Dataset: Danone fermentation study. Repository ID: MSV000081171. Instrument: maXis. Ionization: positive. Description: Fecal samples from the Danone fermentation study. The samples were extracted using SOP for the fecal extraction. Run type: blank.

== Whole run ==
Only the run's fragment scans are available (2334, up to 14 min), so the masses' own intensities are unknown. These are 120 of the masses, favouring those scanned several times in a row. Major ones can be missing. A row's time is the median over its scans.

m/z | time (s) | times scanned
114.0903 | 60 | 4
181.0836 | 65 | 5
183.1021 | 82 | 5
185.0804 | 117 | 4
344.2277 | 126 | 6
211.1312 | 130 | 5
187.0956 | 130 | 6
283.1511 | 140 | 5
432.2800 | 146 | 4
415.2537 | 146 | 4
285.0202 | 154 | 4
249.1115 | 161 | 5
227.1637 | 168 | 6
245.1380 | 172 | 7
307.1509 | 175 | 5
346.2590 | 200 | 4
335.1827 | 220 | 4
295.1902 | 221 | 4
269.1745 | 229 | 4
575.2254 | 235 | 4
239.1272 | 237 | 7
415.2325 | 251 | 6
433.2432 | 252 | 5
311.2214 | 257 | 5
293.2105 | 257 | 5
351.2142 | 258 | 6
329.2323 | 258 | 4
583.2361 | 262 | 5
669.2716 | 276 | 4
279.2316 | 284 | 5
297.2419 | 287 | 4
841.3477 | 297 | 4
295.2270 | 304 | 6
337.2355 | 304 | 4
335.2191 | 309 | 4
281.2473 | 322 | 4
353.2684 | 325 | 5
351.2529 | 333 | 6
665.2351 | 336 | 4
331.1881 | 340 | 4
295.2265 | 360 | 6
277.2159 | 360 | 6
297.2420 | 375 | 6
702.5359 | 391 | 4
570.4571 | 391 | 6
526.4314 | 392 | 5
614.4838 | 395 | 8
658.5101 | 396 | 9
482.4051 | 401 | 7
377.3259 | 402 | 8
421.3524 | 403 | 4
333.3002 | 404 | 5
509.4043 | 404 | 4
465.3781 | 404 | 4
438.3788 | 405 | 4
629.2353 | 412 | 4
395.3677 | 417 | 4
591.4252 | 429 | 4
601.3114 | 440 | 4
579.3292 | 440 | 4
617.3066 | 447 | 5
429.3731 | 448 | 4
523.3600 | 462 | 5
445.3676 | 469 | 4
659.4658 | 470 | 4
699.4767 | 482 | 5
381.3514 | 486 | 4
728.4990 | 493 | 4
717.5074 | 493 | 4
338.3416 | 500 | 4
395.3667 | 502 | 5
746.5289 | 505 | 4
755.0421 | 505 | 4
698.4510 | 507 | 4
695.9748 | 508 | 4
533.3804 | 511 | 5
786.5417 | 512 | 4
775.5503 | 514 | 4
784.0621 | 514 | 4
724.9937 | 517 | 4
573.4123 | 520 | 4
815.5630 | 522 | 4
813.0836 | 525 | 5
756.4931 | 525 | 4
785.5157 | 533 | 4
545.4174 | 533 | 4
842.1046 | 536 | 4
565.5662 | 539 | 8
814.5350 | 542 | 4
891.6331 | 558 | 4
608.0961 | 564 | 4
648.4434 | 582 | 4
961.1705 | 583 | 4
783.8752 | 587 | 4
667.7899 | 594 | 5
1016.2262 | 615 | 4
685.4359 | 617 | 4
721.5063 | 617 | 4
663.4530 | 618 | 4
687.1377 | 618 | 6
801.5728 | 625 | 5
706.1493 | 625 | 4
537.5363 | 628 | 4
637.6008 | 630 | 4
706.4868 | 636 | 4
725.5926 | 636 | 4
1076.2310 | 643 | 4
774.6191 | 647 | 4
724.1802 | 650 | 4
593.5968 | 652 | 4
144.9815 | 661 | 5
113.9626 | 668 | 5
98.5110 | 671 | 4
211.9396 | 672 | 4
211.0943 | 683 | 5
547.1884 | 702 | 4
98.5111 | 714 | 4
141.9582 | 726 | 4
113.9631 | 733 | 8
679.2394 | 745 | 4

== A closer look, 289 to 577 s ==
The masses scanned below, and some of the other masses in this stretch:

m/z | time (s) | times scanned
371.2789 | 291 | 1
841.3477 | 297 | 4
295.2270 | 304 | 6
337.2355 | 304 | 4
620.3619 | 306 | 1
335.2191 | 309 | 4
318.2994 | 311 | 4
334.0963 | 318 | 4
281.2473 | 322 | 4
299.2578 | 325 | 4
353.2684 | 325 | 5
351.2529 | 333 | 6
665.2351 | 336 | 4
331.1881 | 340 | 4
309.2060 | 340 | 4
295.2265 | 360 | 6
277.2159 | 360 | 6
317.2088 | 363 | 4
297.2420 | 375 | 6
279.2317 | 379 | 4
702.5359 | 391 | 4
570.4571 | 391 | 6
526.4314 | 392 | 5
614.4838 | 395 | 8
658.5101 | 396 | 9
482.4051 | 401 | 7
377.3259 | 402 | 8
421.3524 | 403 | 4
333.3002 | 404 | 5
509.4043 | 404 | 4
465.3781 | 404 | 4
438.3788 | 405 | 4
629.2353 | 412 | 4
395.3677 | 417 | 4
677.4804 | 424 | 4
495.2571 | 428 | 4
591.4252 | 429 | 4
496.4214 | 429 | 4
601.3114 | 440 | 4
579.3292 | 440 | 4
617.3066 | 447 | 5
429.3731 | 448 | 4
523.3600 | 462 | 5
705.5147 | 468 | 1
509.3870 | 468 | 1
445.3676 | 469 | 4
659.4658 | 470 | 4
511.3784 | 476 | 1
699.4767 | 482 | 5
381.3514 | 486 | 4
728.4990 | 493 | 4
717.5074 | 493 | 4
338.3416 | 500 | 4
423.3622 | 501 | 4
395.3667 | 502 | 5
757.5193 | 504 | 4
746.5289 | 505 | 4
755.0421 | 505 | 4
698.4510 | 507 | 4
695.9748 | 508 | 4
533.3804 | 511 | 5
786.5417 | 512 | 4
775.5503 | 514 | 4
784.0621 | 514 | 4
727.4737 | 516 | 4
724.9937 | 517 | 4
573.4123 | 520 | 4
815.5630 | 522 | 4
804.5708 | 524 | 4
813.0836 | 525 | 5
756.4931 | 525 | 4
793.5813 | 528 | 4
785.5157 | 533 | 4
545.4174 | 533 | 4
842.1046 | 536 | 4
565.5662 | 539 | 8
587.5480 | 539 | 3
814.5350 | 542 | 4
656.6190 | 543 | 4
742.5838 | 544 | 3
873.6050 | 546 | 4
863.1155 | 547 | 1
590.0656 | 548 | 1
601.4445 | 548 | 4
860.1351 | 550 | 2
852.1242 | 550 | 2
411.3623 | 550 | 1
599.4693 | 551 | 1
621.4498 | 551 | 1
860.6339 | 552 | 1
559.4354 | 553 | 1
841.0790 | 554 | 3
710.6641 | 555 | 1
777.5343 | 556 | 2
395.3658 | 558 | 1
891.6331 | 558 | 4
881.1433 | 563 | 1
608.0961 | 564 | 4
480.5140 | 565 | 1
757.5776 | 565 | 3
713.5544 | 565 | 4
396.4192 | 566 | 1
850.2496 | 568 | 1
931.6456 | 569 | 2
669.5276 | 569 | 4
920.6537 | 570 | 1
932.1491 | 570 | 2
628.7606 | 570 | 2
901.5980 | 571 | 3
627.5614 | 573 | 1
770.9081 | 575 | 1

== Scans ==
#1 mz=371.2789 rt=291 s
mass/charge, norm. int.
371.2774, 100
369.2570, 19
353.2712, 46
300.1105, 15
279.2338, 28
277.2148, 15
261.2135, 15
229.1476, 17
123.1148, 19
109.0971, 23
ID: Tentative composition C21H39O5+.

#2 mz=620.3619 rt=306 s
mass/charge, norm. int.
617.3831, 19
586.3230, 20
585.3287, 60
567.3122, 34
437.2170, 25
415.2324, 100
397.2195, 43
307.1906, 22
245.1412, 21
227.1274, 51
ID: Composition C30H54NO12+; not identified further. Confidence 0.93.
Fragment ions: 586.3230 C29H48NO11+; 585.3287 C30H49O11+ (loss of H2O + NH3); 415.2324 C21H35O8+; 397.2195 C21H33O7+; 307.1906 C18H27O4+; 245.1412 C15H19NO2+•; 227.1274 C12H19O4+

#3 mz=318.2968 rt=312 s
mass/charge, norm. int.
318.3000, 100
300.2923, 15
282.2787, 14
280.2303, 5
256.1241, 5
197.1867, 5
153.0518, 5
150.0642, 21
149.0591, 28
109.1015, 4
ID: Fragments with one fitting formula: 109.1015 C8H13+.

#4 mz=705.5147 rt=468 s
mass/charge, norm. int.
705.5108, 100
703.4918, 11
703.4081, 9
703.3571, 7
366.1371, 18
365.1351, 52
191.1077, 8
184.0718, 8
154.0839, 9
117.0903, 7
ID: No confident match or formula.

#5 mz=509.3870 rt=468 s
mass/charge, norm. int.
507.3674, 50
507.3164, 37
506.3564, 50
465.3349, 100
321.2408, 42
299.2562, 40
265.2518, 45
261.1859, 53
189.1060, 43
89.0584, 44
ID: Unknown.

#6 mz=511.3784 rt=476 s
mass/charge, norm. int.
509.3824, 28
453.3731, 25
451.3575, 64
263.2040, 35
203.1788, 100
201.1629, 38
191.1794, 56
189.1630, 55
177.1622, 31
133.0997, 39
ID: Composition C33H51O4+; not identified further. Confidence 1.00. Class: Prenol lipids.
Fragment ions: 453.3731 C31H49O2+ (loss of C2H2O2); 451.3575 C31H47O2+ (loss of C2H4O2); 203.1788 C15H23+; 201.1629 C15H21+; 191.1794 C14H23+; 189.1630 C14H21+

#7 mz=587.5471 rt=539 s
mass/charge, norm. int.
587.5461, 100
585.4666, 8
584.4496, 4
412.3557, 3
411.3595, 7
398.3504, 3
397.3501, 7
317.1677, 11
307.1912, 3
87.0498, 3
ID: Tentative composition C36H72N2NaO2+. Another ion of the same compound would help confirm this.

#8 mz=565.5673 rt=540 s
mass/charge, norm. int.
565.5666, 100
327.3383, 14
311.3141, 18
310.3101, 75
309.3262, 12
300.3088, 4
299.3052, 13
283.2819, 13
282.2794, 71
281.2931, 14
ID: Likely N-[2-(hexadecanoylamino)ethyl]octadecanamide, CCCCCCCCCCCCCCCCCC(=O)NCCNC(=O)CCCCCCCCCCCCCCC or a close isomer (C36H72N2O2, [M+H]+). Confidence 0.74. Class: Fatty Acyls. This scan alone may not settle the call.
Fragment ions: 565.5666 precursor; 327.3383 C20H43N2O+; 310.3101 C20H40NO+; 309.3262 C20H41N2+; 299.3052 C18H39N2O+; 282.2794 C18H36NO+

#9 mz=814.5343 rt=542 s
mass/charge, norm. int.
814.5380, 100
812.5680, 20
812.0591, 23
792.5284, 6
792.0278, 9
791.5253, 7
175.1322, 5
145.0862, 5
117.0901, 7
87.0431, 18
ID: Fragments with one fitting formula: 145.0862 C7H13O3+, 87.0431 C4H7O2+.

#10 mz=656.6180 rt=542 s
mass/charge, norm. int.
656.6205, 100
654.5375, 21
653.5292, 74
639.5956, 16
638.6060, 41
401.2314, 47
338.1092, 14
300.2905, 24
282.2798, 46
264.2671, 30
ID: Tentative composition C40H82NO5+.

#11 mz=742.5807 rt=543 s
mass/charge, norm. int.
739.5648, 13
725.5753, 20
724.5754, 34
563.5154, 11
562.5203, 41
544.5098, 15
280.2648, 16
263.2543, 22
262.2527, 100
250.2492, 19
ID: Likely formula C42H79NO9 ([M+H]+, ion C42H80NO9+). Confidence 0.93. Class: Sphingolipids.
Fragment ions: 725.5753 C42H79NO8+•; 724.5754 C42H78NO8+ (loss of H2O); 563.5154 C40H67O+; 562.5203 C36H68NO3+; 544.5098 C36H66NO2+; 262.2527 C18H32N+

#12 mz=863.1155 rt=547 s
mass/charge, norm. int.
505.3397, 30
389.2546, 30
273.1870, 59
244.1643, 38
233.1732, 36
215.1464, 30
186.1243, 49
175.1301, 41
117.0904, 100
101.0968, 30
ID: Fragments with one fitting formula: 101.0968 C6H13O+.

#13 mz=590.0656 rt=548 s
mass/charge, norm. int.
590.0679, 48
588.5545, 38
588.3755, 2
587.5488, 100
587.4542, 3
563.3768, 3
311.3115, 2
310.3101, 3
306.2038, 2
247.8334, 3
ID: Reads as inorganic or metal-containing ion. This scan alone may not settle the call. Confidence 0.78.

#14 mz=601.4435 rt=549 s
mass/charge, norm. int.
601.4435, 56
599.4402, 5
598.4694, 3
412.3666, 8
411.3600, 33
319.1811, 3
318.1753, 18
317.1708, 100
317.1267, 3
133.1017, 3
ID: Tentative composition C37H61O6+. This scan alone may not settle the call. Much of the strong signal is not assigned to this ion.

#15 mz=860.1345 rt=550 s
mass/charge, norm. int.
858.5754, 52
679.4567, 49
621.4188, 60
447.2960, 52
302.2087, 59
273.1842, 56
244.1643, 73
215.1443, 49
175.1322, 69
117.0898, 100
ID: No annotation.

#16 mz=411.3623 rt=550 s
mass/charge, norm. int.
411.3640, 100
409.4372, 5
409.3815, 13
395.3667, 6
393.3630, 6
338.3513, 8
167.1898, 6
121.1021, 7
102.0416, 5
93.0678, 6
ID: Composition C29H47O+; not identified further. This scan alone may not settle the call.

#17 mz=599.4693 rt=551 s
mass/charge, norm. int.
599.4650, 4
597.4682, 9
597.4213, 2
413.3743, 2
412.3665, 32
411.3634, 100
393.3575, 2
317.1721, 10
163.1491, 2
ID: Tentative composition C38H63O5+. This scan alone may not settle the call. Confidence 0.71.
Fragment ions: 599.4650 precursor; 411.3634 C29H47O+

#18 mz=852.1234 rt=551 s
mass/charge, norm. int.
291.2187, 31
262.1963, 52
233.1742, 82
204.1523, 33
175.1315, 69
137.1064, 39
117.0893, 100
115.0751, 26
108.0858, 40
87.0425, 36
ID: Fragments with one fitting formula: 137.1064 C8H13N2+.

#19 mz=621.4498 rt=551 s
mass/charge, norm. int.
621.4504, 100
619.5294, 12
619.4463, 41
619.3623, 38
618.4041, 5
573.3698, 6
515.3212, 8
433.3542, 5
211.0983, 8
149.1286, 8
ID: Tentative composition C38H62NaO5+. Another ion of the same compound would help confirm this.

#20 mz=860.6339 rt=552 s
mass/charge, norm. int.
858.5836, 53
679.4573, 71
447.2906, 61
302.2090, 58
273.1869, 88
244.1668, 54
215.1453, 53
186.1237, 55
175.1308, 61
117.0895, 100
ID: No annotation.

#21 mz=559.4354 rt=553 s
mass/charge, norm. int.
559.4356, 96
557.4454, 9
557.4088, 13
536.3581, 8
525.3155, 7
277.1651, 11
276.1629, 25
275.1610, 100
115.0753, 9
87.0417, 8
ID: Tentative composition C33H60NaO5+. This scan alone may not settle the call. Confidence 0.74.
Fragment ions: 559.4356 precursor; 275.1610 C15H24NaO3+; 115.0753 C6H11O2+

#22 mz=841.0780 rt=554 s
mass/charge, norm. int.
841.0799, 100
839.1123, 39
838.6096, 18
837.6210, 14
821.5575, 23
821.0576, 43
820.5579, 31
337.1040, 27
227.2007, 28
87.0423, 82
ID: Not annotated.

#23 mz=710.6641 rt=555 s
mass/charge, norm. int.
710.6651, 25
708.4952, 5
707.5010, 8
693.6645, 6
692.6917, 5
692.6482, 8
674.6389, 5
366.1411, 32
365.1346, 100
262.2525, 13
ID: Tentative composition C44H88NO5+. This scan alone may not settle the call.

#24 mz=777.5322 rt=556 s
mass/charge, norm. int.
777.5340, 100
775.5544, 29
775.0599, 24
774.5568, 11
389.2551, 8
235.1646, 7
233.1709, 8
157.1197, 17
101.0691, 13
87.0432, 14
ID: Fragments with one fitting formula: 87.0432 C4H7O2+.

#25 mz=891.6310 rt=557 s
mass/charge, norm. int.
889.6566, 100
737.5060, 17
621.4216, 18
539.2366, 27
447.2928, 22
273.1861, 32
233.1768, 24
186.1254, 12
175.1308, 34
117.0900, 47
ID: Unassigned.

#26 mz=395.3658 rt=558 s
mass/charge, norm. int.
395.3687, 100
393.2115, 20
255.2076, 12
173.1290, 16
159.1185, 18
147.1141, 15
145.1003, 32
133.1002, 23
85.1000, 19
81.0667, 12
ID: Tentative composition C29H47+. This scan alone may not settle the call.

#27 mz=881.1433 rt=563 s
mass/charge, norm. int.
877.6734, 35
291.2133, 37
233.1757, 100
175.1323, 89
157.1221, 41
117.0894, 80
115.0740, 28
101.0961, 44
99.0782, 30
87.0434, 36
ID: Fragments with one fitting formula: 101.0961 C6H13O+, 87.0434 C4H7O2+.

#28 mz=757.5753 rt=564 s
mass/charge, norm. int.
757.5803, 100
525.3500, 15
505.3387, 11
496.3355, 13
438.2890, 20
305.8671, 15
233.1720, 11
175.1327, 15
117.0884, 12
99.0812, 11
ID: Fragments with one fitting formula: 99.0812 C6H11O+.

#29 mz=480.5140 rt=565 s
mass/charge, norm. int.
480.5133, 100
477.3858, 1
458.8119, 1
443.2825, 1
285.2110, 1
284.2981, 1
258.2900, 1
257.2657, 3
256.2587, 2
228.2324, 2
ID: Tentative composition C32H66NO+.

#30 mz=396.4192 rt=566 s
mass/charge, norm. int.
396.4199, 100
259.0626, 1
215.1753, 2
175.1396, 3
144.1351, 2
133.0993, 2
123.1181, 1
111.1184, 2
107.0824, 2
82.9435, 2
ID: Tentative composition C26H54NO+. This scan alone may not settle the call.

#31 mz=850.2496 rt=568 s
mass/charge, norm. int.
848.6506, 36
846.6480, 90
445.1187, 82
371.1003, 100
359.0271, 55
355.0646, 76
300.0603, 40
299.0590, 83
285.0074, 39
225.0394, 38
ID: Reads as siloxane background ion. This scan alone may not settle the call. Confidence 0.93.

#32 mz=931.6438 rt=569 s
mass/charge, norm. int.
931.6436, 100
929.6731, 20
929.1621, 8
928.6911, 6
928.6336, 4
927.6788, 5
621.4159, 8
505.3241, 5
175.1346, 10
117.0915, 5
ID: Fragments with one fitting formula: 117.0915 C6H13O2+.

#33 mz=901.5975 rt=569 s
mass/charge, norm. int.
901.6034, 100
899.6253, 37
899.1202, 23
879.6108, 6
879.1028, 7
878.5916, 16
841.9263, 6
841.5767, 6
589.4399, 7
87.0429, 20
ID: Neutral losses: C2H4O2 to 841.5767.

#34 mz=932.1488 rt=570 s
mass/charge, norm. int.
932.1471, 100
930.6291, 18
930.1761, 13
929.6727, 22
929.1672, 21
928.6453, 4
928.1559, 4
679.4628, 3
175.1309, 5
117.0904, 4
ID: Unknown.

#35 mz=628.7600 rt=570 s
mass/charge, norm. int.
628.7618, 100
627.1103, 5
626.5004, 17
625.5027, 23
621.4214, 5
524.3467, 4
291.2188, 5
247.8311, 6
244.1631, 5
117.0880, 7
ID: Reads as inorganic or metal-containing ion. This scan alone may not settle the call. Confidence 0.77.

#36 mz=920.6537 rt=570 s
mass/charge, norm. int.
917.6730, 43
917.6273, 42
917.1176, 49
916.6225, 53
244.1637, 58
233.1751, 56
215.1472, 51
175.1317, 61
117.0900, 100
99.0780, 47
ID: Unknown.

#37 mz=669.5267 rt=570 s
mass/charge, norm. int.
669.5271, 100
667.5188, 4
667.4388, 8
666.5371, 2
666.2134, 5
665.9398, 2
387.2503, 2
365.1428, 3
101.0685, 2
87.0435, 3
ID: Fragments with one fitting formula: 87.0435 C4H7O2+.

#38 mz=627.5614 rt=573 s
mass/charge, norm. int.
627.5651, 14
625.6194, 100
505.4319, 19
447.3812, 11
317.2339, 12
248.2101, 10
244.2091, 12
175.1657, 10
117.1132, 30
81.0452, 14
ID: Fragments with one fitting formula: 117.1132 C4H13N4+, 81.0452 C4H5N2+.

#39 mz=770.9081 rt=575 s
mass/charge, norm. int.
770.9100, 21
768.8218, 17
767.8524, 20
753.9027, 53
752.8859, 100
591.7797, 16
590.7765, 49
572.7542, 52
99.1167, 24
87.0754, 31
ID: Fragments with one fitting formula: 99.1167 C7H15+.

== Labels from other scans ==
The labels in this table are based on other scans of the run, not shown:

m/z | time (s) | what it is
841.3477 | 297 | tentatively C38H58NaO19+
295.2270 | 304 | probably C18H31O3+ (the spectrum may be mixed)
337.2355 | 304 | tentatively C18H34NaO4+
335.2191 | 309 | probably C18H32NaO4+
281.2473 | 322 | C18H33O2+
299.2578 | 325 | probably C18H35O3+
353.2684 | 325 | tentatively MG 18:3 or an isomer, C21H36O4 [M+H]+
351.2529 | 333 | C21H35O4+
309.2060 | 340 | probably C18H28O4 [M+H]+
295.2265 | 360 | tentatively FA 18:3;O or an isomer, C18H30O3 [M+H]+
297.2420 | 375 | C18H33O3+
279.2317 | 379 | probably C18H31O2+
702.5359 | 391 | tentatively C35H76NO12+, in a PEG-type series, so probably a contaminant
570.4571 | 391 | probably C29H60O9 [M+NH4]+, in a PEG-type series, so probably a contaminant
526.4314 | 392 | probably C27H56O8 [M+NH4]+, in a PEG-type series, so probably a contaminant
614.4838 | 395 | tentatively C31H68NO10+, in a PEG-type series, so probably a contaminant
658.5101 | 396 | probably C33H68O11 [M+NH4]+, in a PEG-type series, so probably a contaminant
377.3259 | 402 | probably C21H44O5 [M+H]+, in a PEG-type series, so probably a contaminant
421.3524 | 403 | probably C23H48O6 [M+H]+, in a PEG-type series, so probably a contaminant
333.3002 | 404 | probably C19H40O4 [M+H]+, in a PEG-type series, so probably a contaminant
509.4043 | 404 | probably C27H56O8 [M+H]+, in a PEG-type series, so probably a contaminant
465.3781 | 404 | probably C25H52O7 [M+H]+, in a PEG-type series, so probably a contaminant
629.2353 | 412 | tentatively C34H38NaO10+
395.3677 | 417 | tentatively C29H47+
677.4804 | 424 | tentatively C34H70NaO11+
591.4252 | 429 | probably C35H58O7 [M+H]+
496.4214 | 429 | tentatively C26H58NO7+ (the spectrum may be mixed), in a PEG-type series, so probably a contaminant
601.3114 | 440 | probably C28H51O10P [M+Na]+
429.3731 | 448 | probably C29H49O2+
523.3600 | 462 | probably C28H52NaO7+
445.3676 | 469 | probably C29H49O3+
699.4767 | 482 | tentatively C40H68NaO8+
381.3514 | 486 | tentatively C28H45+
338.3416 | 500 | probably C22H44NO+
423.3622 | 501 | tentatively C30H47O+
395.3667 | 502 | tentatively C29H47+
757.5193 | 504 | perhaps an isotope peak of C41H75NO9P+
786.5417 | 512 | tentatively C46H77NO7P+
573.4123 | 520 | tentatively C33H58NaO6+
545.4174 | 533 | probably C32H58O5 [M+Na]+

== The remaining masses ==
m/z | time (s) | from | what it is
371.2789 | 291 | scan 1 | tentatively C21H39O5+
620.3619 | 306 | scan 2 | C30H54NO12+
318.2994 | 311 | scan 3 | not assigned
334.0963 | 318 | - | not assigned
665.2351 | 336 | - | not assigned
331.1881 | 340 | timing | probably [M+Na]+ of the molecule that gives 309.2060 (C18H28O4)
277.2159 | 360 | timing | probably [M+H-H2O]+ of the molecule that gives 295.2265 (tentatively FA 18:3;O or an isomer)
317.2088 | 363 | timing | probably [M+Na]+ of the molecule that gives 295.2265 (tentatively FA 18:3;O or an isomer)
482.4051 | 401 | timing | probably [M+NH4]+ of the molecule that gives 465.3781 (C25H52O7), in a PEG-type series, so probably a contaminant
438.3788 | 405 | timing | probably [M+NH4]+ of the molecule that gives 421.3524 (C23H48O6), in a PEG-type series, so probably a contaminant
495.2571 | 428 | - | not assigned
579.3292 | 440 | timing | probably [M+H]+ of the molecule that gives 601.3114 (C28H51O10P)
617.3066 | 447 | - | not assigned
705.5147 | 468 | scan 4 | not assigned
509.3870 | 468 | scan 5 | not assigned
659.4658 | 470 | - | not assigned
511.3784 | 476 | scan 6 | C33H51O4+
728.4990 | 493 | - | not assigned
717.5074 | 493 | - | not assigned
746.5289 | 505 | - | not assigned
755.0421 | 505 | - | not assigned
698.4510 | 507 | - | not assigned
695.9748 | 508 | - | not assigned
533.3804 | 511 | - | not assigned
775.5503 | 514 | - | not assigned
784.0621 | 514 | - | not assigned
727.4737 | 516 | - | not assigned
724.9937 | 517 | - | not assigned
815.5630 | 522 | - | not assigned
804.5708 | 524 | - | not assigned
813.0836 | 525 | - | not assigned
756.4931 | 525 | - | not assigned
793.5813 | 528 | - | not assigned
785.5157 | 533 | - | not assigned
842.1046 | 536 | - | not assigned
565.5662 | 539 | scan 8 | likely N-[2-(hexadecanoylamino)ethyl]octadecanamide or an isomer, C36H72N2O2 [M+H]+, usually a lab contaminant
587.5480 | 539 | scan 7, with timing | probably [M+Na]+ of the molecule that gives 565.5662 (likely N-[2-(hexadecanoylamino)ethyl]octadecanamide or an isomer), usually a lab contaminant
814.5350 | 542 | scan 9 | not assigned
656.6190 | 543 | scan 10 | tentatively C40H82NO5+
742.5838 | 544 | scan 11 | probably C42H79NO9 [M+H]+
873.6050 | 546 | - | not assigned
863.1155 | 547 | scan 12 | not assigned
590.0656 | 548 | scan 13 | probably an inorganic or metal-containing ion
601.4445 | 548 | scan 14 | tentatively C37H61O6+ (the spectrum may be mixed)
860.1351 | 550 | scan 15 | not assigned
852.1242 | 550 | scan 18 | not assigned
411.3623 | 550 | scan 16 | probably C29H47O+
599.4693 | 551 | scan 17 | tentatively C38H63O5+
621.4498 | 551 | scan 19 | tentatively C38H62NaO5+
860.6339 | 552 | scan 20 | not assigned
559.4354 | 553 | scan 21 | tentatively C33H60NaO5+
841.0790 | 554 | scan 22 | not assigned
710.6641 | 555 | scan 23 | tentatively C44H88NO5+
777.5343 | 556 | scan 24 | not assigned
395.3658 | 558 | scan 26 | tentatively C29H47+
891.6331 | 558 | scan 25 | not assigned
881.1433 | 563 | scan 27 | not assigned
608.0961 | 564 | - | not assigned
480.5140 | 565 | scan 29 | tentatively C32H66NO+
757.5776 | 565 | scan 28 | not assigned
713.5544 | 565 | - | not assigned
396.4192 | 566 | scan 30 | tentatively C26H54NO+
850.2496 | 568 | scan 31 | probably a siloxane background ion
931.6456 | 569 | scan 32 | not assigned
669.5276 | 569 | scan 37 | not assigned
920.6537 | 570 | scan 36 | not assigned
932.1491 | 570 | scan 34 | not assigned
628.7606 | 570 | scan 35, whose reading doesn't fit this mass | not assigned
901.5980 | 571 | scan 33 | not assigned
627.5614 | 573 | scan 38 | not assigned
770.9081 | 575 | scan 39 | not assigned

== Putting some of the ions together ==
- At 340 s, 2 masses probably come from one molecule, C18H28O4: 309.2060 [M+H]+ and 331.1881 [M+Na]+.
- At 360 s, 3 masses probably come from one molecule, tentatively FA 18:3;O or an isomer (C18H30O3): 295.2265 [M+H]+, 317.2088 [M+Na]+ and 277.2159 [M+H-H2O]+.
- At 403 s, 2 masses probably come from one molecule, C23H48O6, in a PEG-type series, so probably a contaminant: 421.3524 [M+H]+ and 438.3788 [M+NH4]+.
- At 404 s, 2 masses probably come from one molecule, C25H52O7, in a PEG-type series, so probably a contaminant: 465.3781 [M+H]+ and 482.4051 [M+NH4]+.
- At 440 s, 2 masses probably come from one molecule, C28H51O10P: 601.3114 [M+Na]+ and 579.3292 [M+H]+.
- At 539 s, 2 masses probably come from one molecule, likely N-[2-(hexadecanoylamino)ethyl]octadecanamide or an isomer (C36H72N2O2), usually a lab contaminant: 565.5662 [M+H]+ and 587.5480 [M+Na]+.